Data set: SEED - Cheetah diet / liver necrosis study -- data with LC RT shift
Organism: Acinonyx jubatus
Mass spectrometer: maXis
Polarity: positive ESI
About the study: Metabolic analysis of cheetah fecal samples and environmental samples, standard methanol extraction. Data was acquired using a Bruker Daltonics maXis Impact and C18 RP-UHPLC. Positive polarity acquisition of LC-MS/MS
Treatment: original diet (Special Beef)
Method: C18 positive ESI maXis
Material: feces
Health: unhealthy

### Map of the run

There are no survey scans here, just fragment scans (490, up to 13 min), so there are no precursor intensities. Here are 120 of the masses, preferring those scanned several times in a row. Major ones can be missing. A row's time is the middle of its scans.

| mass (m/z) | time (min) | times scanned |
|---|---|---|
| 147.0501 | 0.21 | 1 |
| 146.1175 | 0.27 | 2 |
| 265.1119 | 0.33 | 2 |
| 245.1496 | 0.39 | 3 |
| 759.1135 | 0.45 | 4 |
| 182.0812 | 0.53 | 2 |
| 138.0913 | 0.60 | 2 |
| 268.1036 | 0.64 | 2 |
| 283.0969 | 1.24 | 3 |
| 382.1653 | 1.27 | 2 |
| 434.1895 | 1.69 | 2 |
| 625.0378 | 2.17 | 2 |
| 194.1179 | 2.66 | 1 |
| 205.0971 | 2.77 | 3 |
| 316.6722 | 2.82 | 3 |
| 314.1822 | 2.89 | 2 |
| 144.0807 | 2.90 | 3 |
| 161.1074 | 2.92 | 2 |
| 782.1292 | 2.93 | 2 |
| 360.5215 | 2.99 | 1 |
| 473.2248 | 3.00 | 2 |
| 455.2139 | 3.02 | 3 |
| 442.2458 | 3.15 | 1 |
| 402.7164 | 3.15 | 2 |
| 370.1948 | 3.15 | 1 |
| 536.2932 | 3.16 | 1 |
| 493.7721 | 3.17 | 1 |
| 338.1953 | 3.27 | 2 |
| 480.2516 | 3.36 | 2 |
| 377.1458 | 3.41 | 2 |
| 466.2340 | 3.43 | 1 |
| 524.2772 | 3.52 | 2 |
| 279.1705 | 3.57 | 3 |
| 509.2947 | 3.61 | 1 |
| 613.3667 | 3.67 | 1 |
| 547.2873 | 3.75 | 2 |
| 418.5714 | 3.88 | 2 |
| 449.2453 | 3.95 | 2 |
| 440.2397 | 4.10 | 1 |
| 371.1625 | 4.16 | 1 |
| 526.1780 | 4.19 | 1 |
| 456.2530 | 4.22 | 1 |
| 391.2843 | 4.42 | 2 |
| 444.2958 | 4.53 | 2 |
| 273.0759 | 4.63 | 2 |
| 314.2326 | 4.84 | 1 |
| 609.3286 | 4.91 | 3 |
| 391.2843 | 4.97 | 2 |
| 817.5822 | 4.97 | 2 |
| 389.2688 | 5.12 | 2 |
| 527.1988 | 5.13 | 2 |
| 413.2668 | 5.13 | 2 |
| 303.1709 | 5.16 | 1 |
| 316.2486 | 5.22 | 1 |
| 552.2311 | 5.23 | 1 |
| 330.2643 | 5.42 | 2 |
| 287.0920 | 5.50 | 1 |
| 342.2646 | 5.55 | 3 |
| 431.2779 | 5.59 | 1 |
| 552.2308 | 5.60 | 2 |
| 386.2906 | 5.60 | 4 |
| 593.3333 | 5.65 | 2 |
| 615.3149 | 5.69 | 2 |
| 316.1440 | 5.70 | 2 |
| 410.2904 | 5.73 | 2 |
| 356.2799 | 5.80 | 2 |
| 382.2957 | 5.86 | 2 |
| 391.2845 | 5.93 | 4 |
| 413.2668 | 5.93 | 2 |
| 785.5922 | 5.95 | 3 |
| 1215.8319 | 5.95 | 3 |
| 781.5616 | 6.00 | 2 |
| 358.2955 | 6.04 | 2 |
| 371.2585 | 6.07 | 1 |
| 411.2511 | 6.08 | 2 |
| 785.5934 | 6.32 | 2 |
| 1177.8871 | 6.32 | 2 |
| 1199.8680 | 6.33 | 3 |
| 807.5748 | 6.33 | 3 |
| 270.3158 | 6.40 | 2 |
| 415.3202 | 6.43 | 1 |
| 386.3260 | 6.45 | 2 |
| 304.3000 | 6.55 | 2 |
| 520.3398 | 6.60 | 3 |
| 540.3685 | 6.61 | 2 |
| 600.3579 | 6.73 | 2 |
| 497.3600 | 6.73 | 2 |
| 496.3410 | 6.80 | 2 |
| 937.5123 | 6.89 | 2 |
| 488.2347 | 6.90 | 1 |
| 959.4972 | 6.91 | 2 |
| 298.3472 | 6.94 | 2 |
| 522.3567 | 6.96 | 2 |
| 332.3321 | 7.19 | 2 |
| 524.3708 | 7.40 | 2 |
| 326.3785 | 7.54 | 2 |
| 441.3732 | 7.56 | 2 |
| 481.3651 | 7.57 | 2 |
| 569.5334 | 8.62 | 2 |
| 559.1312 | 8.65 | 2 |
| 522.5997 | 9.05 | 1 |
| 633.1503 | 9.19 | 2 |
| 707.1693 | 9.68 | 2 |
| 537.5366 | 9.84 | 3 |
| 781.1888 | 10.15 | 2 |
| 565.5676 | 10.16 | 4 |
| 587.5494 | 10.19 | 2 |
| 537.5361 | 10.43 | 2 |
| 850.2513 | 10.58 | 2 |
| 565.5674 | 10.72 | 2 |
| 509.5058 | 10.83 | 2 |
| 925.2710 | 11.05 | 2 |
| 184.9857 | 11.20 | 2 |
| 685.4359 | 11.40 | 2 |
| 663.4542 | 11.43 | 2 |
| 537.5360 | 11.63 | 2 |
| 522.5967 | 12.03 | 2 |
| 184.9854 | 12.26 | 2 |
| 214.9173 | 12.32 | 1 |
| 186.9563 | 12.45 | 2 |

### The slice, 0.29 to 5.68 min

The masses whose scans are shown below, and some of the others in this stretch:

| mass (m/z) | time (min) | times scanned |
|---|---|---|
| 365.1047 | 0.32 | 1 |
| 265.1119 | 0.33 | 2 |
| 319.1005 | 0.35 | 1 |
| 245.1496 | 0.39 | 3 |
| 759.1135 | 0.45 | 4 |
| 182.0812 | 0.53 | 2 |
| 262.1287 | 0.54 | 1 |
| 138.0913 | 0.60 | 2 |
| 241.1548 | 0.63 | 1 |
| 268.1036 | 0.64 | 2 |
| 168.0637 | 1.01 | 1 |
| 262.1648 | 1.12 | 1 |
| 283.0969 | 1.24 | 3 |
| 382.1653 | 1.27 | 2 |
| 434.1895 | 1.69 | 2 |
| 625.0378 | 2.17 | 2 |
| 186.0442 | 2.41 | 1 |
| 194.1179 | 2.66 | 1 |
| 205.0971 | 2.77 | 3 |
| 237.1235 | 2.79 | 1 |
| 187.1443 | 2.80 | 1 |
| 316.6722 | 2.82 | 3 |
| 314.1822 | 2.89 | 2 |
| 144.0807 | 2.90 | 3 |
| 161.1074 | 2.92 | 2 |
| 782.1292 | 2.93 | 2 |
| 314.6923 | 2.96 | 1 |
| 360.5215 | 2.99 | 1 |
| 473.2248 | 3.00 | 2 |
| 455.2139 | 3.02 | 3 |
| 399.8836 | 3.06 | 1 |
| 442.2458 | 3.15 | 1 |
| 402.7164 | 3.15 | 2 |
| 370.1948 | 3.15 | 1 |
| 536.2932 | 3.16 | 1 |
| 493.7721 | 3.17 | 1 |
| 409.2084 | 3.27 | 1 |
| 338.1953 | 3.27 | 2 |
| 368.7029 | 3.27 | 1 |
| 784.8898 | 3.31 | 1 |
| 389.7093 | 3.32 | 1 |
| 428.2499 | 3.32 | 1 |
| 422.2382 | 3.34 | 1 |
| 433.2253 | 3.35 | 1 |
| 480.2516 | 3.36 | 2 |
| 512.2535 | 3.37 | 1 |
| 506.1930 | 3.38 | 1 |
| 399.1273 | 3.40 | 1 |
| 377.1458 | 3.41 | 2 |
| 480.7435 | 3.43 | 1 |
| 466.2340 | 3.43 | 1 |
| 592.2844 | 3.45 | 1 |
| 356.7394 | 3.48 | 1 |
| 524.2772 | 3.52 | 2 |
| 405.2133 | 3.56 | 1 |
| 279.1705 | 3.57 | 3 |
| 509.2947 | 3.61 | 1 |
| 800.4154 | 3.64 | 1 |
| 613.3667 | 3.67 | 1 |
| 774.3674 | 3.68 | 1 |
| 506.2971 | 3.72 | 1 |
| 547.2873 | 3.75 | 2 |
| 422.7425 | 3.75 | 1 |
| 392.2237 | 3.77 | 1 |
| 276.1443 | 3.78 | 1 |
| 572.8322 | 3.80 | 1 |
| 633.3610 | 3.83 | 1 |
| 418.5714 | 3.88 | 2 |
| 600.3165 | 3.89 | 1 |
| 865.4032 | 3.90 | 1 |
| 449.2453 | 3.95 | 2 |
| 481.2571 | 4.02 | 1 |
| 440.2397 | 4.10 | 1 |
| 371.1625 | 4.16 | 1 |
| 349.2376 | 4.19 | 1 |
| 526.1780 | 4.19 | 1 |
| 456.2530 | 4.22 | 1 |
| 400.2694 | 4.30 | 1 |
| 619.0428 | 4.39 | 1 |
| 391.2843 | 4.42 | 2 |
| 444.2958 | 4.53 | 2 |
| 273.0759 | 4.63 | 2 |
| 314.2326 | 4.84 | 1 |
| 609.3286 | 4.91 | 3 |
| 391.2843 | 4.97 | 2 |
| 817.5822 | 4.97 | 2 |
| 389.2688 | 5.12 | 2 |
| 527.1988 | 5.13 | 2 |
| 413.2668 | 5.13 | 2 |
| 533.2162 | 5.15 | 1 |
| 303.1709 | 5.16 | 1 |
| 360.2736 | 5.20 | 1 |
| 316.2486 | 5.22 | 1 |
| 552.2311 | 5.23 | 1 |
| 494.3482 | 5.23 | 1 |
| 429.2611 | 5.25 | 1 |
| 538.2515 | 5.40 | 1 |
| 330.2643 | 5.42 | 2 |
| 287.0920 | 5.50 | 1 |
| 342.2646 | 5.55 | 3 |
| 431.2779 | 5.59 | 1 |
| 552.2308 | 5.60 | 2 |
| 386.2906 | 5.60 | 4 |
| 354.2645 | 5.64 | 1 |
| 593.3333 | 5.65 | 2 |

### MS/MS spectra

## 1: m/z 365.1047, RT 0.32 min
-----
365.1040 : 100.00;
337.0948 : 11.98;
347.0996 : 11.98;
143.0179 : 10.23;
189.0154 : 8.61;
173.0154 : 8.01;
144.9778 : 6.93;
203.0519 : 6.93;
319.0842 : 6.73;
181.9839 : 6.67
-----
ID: The ion is C12H22NaO11+. This scan alone may not settle the call.

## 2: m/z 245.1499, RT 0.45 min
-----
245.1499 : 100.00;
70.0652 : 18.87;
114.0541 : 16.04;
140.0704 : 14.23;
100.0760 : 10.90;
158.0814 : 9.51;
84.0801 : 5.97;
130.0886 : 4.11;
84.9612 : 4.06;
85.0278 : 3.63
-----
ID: The ion is C11H21N2O4+. This scan alone may not settle the call. Estimated probability 0.97.
Peak formulas, by exact mass:
245.1499: precursor
158.0814: C7H12NO3+ (loss of C4H9NO)
140.0704: C7H10NO2+
114.0541: C5H8NO2+
100.0760: C5H10NO+
85.0278: C4H5O2+
84.0801: C5H10N+
70.0652: C4H8N+

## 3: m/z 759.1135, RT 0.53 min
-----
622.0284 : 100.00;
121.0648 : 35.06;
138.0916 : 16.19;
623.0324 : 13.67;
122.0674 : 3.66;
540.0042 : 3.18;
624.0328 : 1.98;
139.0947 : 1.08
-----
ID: Low-mass fragments fit 138.0916 C8H12NO+, 121.0648 C8H9O+.

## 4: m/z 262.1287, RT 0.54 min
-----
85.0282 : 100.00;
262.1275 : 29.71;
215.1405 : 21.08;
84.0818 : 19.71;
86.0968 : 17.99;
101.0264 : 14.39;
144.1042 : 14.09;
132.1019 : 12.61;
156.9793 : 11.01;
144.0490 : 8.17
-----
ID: A weak lead: CAR 4:1;O2, C11H19NO6, [M+H]+. This scan alone may not settle the call. Estimated probability 0.67.
Peak formulas, by exact mass:
262.1275: precursor
132.1019: C6H14NO2+
86.0968: C5H12N+
85.0282: C4H5O2+

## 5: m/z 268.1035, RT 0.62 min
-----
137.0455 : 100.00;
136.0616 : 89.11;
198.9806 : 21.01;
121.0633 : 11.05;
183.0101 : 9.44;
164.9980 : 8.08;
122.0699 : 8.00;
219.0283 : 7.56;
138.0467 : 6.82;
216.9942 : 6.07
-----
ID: [M+H]+ of C10H13N5O4; a weak lead is Adenosine, Nc1ncnc2c1ncn2C1OC(CO)C(O)C1O or something close to it. This scan alone may not settle the call. Estimated probability 0.51.
Peak formulas, by exact mass:
137.0455: C5H5N4O+
136.0616: C5H6N5+
121.0633: C6H7N3+•
Possible structures for C10H13N5O4 [M+H]+ (probability):
Adenosine, Nc1ncnc2c1ncn2C1OC(CO)C(O)C1O (0.35)
something else (0.65)

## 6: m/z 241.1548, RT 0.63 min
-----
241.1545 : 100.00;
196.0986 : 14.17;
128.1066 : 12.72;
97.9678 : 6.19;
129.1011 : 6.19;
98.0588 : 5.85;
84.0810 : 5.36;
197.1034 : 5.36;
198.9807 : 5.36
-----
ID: Best ion formula, uncertain: C12H21N2O3+.

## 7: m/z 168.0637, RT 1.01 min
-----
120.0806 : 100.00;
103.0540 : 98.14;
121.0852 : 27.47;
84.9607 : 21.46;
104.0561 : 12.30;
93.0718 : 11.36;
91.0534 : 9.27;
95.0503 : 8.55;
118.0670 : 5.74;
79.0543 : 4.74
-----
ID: Low-mass fragments fit 120.0806 C8H10N+, 103.0540 C8H7+.

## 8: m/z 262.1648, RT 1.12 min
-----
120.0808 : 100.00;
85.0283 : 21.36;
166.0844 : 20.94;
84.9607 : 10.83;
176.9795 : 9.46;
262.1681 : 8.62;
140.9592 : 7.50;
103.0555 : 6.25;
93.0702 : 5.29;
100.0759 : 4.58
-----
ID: A weak lead: CAR 5:0;O, C12H23NO5, [M+H]+. This scan alone may not settle the call. Estimated probability 0.58.
Peak formulas, by exact mass:
262.1681: precursor
120.0808: C8H10N+
100.0759: C5H10NO+
93.0702: C7H9+
85.0283: C4H5O2+

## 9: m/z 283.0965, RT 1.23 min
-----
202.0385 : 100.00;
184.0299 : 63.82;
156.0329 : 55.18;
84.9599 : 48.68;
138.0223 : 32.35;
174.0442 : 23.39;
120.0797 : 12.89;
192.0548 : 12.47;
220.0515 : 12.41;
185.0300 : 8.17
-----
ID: Reads as calcium adduct ion (CaC11H19N2O4+). Estimated probability 0.78.

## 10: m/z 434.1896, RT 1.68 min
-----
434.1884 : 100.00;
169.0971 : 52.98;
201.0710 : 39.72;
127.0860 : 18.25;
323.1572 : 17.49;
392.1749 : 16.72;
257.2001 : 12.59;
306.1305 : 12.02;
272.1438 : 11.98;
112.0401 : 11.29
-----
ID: Ion C17H32N5O4S2+, likely [M+H]+ of C17H31N5O4S2; structure open. Estimated probability 0.85. Class: Carboxylic acids and derivatives.
Peak formulas, by exact mass:
434.1884: precursor
323.1572: C12H27N4O2S2+
306.1305: C12H24N3O2S2+
169.0971: C8H13N2O2+
127.0860: C6H11N2O+
112.0401: C5H6NO2+

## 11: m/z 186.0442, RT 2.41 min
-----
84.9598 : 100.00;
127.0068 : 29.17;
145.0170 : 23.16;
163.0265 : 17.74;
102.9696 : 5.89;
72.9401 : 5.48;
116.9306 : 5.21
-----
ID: Reads as calcium adduct ion (CaC6H12NO3+). Estimated probability 0.84.

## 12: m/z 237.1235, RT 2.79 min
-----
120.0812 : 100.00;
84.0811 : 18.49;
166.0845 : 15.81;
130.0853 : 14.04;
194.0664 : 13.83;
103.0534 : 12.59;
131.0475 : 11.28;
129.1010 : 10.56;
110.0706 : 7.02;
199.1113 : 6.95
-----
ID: Ion C12H17N2O3+, likely [M+H]+ of C12H16N2O3; structure open. This scan alone may not settle the call. Estimated probability 0.90.
Peak formulas, by exact mass:
130.0853: C6H12NO2+
120.0812: C8H10N+
103.0534: C8H7+
84.0811: C5H10N+
Possible structures for C12H16N2O3 [M+H]+ (probability):
Ala-phe, CC(N)C(=O)NC(Cc1ccccc1)C(=O)O (0.15)
something else (0.85)

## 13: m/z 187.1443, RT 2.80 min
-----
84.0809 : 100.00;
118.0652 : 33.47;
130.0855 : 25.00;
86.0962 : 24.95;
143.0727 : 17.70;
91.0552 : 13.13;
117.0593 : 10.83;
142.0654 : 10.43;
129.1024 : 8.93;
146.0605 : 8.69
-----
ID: The ion is C9H19N2O2+. Estimated probability 0.94.
Peak formulas, by exact mass:
130.0855: C6H12NO2+ (loss of C3H7N)
129.1024: C6H13N2O+ (loss of C3H6O)
91.0552: C7H7+
86.0962: C5H12N+
84.0809: C5H10N+

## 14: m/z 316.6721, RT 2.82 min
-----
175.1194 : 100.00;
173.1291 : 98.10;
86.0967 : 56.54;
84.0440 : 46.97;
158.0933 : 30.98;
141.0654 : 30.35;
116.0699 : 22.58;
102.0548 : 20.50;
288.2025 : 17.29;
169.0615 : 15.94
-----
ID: Low-mass fragments fit 102.0548 C4H8NO2+, 86.0967 C5H12N+, 84.0440 C4H6NO+.

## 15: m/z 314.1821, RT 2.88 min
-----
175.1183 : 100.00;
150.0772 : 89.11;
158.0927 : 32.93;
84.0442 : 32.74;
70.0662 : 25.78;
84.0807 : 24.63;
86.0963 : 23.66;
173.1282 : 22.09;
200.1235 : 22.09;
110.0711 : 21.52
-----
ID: Best ion formula, uncertain: C13H24N5O4+. The call may need more than this one scan. Estimated probability 0.55.
Peak formulas, by exact mass:
175.1183: C6H15N4O2+
173.1282: C8H17N2O2+
158.0927: C6H12N3O2+
150.0772: C6H8N5+
110.0711: C5H8N3+
86.0963: C5H12N+
84.0807: C5H10N+
84.0442: C4H6NO+

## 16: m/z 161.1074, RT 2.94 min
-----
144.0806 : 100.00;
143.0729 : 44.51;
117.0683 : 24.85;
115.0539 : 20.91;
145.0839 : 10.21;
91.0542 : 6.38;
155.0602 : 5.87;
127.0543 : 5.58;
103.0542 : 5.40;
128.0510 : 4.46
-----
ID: [M+H]+ of C10H12N2, probably Tryptamine, NCCc1c[nH]c2ccccc12. Estimated probability 0.83.
Peak formulas, by exact mass:
144.0806: C10H10N+ (loss of NH3)
143.0729: C10H9N+•
115.0539: C9H7+ (loss of CH6N2)
103.0542: C8H7+ (loss of C2H6N2)
91.0542: C7H7+ (loss of C3H6N2)
Possible structures for C10H12N2 [M+H]+ (probability):
Tryptamine, NCCc1c[nH]c2ccccc12 (0.83)
something else (0.17)

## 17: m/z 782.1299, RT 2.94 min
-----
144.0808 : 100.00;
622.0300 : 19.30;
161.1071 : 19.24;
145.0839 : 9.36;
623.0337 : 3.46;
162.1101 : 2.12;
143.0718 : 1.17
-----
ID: Low-mass fragments fit 161.1071 C10H13N2+, 144.0808 C10H10N+.

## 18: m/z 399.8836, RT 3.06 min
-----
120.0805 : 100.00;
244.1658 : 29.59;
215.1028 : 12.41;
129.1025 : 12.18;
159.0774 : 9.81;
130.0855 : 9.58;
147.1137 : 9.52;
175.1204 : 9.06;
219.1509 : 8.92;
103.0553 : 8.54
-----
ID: Low-mass fragments fit 129.1025 C6H13N2O+, 120.0805 C8H10N+.

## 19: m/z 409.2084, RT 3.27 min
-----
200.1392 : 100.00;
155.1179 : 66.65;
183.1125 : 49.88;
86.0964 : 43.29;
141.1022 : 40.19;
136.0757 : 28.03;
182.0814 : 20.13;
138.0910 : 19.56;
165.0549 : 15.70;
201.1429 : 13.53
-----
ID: [M+H]+ of C19H28N4O6; a weak lead is Asn-Leu-Tyr, CC(C)CC(NC(=O)C(N)CC(N)=O)C(=O)NC(Cc1ccc(O)cc1)C(=O)O or something close to it. Estimated probability 0.52. Class: Polypeptides.
Peak formulas, by exact mass:
200.1392: C9H18N3O2+
183.1125: C9H15N2O2+
182.0814: C9H12NO3+
165.0549: C9H9O3+
155.1179: C8H15N2O+
141.1022: C7H13N2O+
138.0910: C8H12NO+
136.0757: C8H10NO+
86.0964: C5H12N+
Possible structures for C19H28N4O6 [M+H]+ (probability):
Asn-Leu-Tyr, CC(C)CC(NC(=O)C(N)CC(N)=O)C(=O)NC(Cc1ccc(O)cc1)C(=O)O (0.42)
Asn-Ile-Tyr, CCC(C)C(NC(=O)C(N)CC(N)=O)C(=O)NC(Cc1ccc(O)cc1)C(=O)O (0.10)
something else (0.48)

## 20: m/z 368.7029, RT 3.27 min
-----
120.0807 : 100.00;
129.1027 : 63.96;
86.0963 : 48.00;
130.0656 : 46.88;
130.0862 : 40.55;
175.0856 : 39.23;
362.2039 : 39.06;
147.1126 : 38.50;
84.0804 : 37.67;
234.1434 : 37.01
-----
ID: Low-mass fragments fit 147.1126 C6H15N2O2+, 130.0862 C6H12NO2+, 130.0656 C9H8N+, 129.1027 C6H13N2O+, 120.0807 C8H10N+, 86.0963 C5H12N+, 84.0804 C5H10N+.

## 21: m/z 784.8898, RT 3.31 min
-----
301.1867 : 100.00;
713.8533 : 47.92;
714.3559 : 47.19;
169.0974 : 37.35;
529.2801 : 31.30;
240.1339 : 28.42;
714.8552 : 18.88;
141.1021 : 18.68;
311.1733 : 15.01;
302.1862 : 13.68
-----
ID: Low-mass fragments fit 169.0974 C8H13N2O2+, 141.1021 C7H13N2O+.

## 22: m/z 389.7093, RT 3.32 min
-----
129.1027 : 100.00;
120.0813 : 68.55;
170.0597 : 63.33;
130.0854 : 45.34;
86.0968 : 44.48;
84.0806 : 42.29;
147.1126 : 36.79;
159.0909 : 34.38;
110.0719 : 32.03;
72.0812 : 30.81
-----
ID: Low-mass fragments fit 147.1126 C6H15N2O2+, 129.1027 C6H13N2O+, 120.0813 C8H10N+, 86.0968 C5H12N+, 84.0806 C5H10N+, 72.0812 C4H10N+.

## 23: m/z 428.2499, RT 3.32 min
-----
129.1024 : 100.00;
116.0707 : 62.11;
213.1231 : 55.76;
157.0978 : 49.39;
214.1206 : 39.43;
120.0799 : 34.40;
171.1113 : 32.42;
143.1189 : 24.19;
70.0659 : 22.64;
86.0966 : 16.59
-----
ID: Best ion formula, uncertain: C19H34N5O6+. Estimated probability 0.65.
Peak formulas, by exact mass:
213.1231: C10H17N2O3+
157.0978: C7H13N2O2+
129.1024: C6H13N2O+
120.0799: C8H10N+
116.0707: C5H10NO2+
86.0966: C5H12N+
70.0659: C4H8N+

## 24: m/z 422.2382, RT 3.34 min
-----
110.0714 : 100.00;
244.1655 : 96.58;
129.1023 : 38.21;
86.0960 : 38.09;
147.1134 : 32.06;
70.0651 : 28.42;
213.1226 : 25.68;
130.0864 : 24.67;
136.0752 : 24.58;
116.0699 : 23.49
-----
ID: Low-mass fragments fit 147.1134 C6H15N2O2+, 130.0864 C6H12NO2+, 129.1023 C6H13N2O+, 110.0714 C5H8N3+, 86.0960 C5H12N+, 70.0651 C4H8N+.

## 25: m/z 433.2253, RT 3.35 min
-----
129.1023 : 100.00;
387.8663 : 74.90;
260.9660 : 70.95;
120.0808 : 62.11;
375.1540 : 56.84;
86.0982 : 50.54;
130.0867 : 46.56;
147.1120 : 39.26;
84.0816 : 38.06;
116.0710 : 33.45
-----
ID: Low-mass fragments fit 130.0867 C6H12NO2+, 129.1023 C6H13N2O+, 120.0808 C8H10N+, 116.0710 C5H10NO2+.

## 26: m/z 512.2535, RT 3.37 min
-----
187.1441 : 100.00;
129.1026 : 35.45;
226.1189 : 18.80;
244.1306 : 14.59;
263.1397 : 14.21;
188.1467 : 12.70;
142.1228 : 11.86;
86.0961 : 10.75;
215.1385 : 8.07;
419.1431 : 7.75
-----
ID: Low-mass fragments fit 142.1228 C8H16NO+, 129.1026 C6H13N2O+, 86.0961 C5H12N+.

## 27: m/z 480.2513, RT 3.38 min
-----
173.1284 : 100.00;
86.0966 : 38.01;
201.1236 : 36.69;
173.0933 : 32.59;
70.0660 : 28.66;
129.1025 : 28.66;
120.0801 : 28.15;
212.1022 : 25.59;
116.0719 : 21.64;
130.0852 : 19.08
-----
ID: Low-mass fragments fit 173.1284 C8H17N2O2+, 129.1025 C6H13N2O+, 86.0966 C5H12N+.

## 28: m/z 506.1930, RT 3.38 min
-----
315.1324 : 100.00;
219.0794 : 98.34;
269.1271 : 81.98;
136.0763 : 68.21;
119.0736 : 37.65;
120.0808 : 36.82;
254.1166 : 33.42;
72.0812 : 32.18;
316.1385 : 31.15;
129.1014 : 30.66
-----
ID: Reads as calcium adduct ion (CaC15H38N4O10S+). Estimated probability 0.50.

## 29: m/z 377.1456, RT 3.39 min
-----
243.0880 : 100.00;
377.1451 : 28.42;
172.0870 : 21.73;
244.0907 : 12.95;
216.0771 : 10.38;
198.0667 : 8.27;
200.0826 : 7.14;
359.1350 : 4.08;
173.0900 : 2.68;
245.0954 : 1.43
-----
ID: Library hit: Riboflavin; C17H20N4O6; [M+H]+; Cc1cc2nc3c(=O)[nH]c(=O)nc-3n(CC(O)C(O)C(O)CO)c2cc1C. A positional isomer or stereoisomer could give the same spectrum.
Peak formulas, by exact mass:
377.1451: precursor
359.1350: C17H19N4O5+ (loss of H2O)
243.0880: C12H11N4O2+ from *n1c2nc(=O)[nH]c(=O)c-2nc2cc(C)c(C)cc21
200.0826: C11H10N3O+
198.0667: C11H8N3O+
172.0870: C10H10N3+

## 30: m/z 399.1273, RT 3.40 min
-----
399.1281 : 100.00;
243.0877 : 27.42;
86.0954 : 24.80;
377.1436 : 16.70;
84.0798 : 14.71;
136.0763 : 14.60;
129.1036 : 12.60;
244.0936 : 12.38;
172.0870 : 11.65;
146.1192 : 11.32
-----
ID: Elutes with scan 29, and together they fit one molecule, C17H20N4O6, as [M+H]+ there and [M+Na]+ here. [M+Na]+ of C17H20N4O6; best candidate, uncertain: Riboflavin, Cc1cc2nc3c(=O)[nH]c(=O)nc-3n(CC(O)C(O)C(O)CO)c2cc1C.

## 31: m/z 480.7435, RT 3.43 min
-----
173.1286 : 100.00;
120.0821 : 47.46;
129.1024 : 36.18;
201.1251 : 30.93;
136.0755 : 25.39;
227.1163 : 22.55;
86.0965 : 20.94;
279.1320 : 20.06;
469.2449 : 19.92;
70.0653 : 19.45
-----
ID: Low-mass fragments fit 173.1286 C8H17N2O2+, 136.0755 C8H10NO+, 129.1024 C6H13N2O+, 86.0965 C5H12N+, 70.0653 C4H8N+.

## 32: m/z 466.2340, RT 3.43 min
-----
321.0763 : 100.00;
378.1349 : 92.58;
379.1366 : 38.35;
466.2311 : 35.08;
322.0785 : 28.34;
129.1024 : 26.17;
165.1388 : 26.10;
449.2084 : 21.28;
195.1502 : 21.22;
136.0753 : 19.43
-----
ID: Best ion formula, uncertain: C26H32N3O5+. This scan alone may not settle the call. Estimated probability 0.71.
Peak formulas, by exact mass:
466.2311: precursor
449.2084: C26H29N2O5+ (loss of NH3)
378.1349: C22H20NO5+ (loss of C4H12N2)
321.0763: C19H13O5+
195.1502: C11H19N2O+
165.1388: C10H17N2+
136.0753: C8H10NO+
129.1024: C6H13N2O+
Possible structures for C26H31N3O5 [M+H]+ (probability):
COc1cc2ccc1Oc1cc(ccc1O)C=CC(=O)NCCCCNCCCNC(=O)C=C2 (0.11)
COc1cc2ccc1C=CC(=O)NCCCCNCCCNC(=O)C=Cc1ccc(O)c(c1)O2 (0.10)
something else (0.79)

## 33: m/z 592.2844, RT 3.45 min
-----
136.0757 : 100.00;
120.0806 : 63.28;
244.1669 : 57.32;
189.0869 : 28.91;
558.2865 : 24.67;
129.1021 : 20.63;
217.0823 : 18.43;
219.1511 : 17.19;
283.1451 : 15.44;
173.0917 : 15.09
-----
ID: Low-mass fragments fit 173.0917 C7H13N2O3+, 136.0757 C8H10NO+, 129.1021 C6H13N2O+, 120.0806 C8H10N+.

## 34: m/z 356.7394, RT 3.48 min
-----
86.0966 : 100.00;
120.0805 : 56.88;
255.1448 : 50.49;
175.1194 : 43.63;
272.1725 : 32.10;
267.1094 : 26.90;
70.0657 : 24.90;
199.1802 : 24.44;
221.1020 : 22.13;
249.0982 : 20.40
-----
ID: Low-mass fragments fit 120.0805 C8H10N+, 86.0966 C5H12N+, 70.0657 C4H8N+.

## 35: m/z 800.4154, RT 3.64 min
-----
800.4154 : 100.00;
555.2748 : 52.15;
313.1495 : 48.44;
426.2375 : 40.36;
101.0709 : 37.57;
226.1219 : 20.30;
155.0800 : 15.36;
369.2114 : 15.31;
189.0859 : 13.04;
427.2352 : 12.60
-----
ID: Best ion formula, uncertain: C34H58N9O13+. Estimated probability 0.70.
Peak formulas, by exact mass:
800.4154: precursor
369.2114: C16H33O9+
226.1219: C15H16NO+
155.0800: C5H9N5O+•
101.0709: C4H9N2O+

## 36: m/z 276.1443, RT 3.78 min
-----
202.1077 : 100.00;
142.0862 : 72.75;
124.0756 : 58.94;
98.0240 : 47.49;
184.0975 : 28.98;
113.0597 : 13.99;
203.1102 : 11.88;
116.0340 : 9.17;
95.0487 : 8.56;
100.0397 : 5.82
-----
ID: Ion C12H22NO6+, likely [M+H]+ of C12H21NO6; structure open. Estimated probability 0.97.
Peak formulas, by exact mass:
202.1077: C9H16NO4+ (loss of C3H6O2)
184.0975: C9H14NO3+ (loss of C3H8O3)
142.0862: C7H12NO2+
124.0756: C7H10NO+
116.0340: C4H6NO3+
113.0597: C6H9O2+
100.0397: C4H6NO2+
98.0240: C4H4NO2+
95.0487: C6H7O+
Possible structures for C12H21NO6 [M+H]+ (probability):
CCC(=O)OCC(C)(C)C(O)C(=O)NCCC(=O)O (in silico) (0.20)
CCC(=O)OC(=O)CCNC(=O)C(O)C(C)(C)CO (0.05)
something else (0.75)

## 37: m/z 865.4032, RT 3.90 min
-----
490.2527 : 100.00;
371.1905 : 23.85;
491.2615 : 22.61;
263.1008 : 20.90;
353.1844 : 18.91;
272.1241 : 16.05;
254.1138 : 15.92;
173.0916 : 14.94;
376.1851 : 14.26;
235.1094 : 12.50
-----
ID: Low-mass fragments fit 173.0916 C7H13N2O3+.

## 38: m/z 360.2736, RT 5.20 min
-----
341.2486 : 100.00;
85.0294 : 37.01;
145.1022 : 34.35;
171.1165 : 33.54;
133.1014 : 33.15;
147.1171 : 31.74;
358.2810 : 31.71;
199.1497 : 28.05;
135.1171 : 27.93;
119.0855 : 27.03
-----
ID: The ion is C19H38NO5+. This scan alone may not settle the call. Estimated probability 0.96.
Peak formulas, by exact mass:
171.1165: C13H15+
147.1171: C11H15+
145.1022: C11H13+
135.1171: C10H15+
133.1014: C10H13+
119.0855: C9H11+
85.0294: C4H5O2+

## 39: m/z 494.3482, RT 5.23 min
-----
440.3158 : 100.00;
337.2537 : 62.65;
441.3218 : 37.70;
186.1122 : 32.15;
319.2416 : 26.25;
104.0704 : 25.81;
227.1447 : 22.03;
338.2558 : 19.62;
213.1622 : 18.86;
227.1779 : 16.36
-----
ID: Precursor loses 3 H2O to 440.3158. Low-mass fragments fit 104.0704 C4H10NO2+.

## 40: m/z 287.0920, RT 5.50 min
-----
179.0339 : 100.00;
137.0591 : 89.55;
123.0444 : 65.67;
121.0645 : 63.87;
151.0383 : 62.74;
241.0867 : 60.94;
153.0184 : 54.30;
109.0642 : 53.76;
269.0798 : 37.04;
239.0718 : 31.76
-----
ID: Ion C16H15O5+, likely [M+H]+ of C16H14O5; structure open. Estimated probability 0.97.
Peak formulas, by exact mass:
269.0798: C16H13O4+ (loss of H2O)
241.0867: C15H13O3+ (loss of CH2O2)
179.0339: C9H7O4+
153.0184: C7H5O4+
151.0383: C8H7O3+
137.0591: C8H9O2+
123.0444: C7H7O2+
121.0645: C8H9O+
109.0642: C7H9O+
Possible structures for C16H14O5 [M+H]+ (probability):
2,3-dihydrobiochanin A, COc1ccc(C2COc3cc(O)cc(O)c3C2=O)cc1 (0.47)
something else (0.53)

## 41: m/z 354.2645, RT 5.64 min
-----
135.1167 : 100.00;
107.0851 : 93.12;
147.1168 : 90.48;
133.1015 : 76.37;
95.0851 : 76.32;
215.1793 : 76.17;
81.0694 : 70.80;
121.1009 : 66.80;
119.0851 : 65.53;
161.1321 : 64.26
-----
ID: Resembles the [M+NH4]+ spectrum of Deoxycholic acid (CC(CCC(=O)O)C1CCC2C3CCC4CC(O)CCC4(C)C3CC(O)C12C, m/z 410.3265); the precursor differs by -C4H8. (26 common, 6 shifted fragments) Likely C20H32O4, observed as [M+NH4]+. The link is tentative.
Peak formulas, by exact mass:
161.1321: C12H17+
147.1168: C11H15+
135.1167: C10H15+
133.1015: C10H13+
121.1009: C9H13+
119.0851: C9H11+
107.0851: C8H11+
95.0851: C7H11+
81.0694: C6H9+

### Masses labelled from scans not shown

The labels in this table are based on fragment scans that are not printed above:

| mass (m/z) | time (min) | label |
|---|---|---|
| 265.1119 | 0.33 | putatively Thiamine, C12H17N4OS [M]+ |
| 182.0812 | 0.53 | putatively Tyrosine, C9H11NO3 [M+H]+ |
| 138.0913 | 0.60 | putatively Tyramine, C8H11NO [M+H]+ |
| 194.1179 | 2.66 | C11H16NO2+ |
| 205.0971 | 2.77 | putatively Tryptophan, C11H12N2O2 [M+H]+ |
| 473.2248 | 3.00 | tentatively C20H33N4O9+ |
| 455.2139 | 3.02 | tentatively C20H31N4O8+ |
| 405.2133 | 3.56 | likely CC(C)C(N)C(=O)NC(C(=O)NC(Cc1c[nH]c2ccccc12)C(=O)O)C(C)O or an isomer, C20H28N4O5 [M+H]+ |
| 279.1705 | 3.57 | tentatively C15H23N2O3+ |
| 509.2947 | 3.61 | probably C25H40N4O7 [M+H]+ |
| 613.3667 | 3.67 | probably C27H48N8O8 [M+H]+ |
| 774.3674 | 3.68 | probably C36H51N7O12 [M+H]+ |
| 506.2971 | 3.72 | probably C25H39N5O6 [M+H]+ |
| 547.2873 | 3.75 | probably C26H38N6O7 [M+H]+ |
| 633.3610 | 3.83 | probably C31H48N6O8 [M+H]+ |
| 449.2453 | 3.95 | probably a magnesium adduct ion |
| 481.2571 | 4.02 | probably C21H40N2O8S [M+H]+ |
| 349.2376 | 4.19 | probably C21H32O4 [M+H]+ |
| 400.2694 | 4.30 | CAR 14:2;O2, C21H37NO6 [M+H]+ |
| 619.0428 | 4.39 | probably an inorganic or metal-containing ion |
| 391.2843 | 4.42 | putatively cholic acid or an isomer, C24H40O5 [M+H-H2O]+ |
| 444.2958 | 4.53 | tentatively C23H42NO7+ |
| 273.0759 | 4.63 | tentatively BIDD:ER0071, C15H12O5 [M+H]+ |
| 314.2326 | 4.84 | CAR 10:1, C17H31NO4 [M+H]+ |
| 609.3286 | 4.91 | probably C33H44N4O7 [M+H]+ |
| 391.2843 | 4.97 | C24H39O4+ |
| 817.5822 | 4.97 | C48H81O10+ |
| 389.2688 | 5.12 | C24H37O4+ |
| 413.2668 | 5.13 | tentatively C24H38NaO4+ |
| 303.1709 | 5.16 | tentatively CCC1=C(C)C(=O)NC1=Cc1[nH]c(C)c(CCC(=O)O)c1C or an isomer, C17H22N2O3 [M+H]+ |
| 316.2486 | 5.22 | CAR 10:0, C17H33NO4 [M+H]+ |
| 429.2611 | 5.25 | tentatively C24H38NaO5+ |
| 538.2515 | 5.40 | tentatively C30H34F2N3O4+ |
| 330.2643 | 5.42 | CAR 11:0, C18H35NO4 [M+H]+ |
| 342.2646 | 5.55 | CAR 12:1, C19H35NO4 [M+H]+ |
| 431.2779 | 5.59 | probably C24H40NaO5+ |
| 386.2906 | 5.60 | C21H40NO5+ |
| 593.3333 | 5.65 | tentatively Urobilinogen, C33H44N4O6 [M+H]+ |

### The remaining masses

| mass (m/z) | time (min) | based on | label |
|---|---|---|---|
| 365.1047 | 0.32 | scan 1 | probably C12H22NaO11+ |
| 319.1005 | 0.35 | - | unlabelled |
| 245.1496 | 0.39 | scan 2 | probably C11H21N2O4+ |
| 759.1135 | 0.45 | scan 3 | unlabelled |
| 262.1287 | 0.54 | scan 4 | tentatively CAR 4:1;O2, C11H19NO6 [M+H]+ |
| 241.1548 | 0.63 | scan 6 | tentatively C12H21N2O3+ |
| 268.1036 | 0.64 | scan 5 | tentatively Adenosine or an isomer, C10H13N5O4 [M+H]+ |
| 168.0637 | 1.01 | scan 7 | unlabelled |
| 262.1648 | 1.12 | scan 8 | tentatively CAR 5:0;O, C12H23NO5 [M+H]+ |
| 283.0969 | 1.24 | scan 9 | probably a calcium adduct ion |
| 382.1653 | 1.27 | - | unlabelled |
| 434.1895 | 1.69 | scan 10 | probably C17H31N5O4S2 [M+H]+ |
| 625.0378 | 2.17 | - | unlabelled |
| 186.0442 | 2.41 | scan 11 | probably a calcium adduct ion |
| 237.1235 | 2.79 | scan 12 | probably C12H16N2O3 [M+H]+ |
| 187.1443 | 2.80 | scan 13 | C9H19N2O2+ |
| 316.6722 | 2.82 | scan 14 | unlabelled |
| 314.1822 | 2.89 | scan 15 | tentatively C13H24N5O4+ |
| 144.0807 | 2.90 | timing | probably [M+H-NH3]+ of the molecule that gives 161.1074 (likely Tryptamine) |
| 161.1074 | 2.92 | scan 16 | likely Tryptamine, C10H12N2 [M+H]+ |
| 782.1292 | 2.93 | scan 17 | unlabelled |
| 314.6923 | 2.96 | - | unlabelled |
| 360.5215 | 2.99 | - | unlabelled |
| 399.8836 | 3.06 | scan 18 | unlabelled |
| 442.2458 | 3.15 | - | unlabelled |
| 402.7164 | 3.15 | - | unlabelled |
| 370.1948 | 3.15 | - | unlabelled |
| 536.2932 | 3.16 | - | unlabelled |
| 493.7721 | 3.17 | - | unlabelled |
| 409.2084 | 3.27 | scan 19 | tentatively Asn-Leu-Tyr or an isomer, C19H28N4O6 [M+H]+ |
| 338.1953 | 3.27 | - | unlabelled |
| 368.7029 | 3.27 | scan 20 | unlabelled |
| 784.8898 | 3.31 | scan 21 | unlabelled |
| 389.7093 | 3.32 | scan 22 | unlabelled |
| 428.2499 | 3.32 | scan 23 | tentatively C19H34N5O6+ |
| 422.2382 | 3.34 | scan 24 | unlabelled |
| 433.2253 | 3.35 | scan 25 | unlabelled |
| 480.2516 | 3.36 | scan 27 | unlabelled |
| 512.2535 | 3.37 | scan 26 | unlabelled |
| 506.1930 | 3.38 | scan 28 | probably a calcium adduct ion |
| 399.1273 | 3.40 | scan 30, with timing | probably [M+Na]+ of the molecule that gives 377.1458 (putatively Riboflavin) |
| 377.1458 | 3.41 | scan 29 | putatively Riboflavin, C17H20N4O6 [M+H]+ |
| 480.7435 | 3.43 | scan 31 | unlabelled |
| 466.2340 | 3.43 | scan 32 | tentatively C26H32N3O5+ |
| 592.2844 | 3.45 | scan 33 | unlabelled |
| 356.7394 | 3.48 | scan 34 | unlabelled |
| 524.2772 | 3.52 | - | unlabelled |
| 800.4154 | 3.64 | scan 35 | tentatively C34H58N9O13+ |
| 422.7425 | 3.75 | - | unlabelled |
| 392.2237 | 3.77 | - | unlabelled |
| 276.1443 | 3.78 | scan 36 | probably C12H21NO6 [M+H]+ |
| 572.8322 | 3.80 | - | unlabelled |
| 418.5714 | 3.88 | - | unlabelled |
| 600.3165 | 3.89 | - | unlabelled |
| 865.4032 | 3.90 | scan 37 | unlabelled |
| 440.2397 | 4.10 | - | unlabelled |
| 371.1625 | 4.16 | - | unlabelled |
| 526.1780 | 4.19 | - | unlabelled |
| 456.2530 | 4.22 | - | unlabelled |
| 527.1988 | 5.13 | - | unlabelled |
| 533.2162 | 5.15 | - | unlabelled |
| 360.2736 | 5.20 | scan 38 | probably C19H38NO5+ |
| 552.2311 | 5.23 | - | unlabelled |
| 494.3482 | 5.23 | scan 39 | unlabelled |
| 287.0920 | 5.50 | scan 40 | probably C16H14O5 [M+H]+ |
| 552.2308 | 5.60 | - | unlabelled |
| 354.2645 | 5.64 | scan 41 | probably C20H32O4 [M+NH4]+ |

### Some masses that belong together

- At 2.92 min, 2 masses probably come from one molecule, likely Tryptamine (C10H12N2): 161.1074 [M+H]+ and 144.0807 [M+H-NH3]+.
- At 3.41 min, 2 masses probably come from one molecule, putatively Riboflavin (C17H20N4O6): 377.1458 [M+H]+ and 399.1273 [M+Na]+.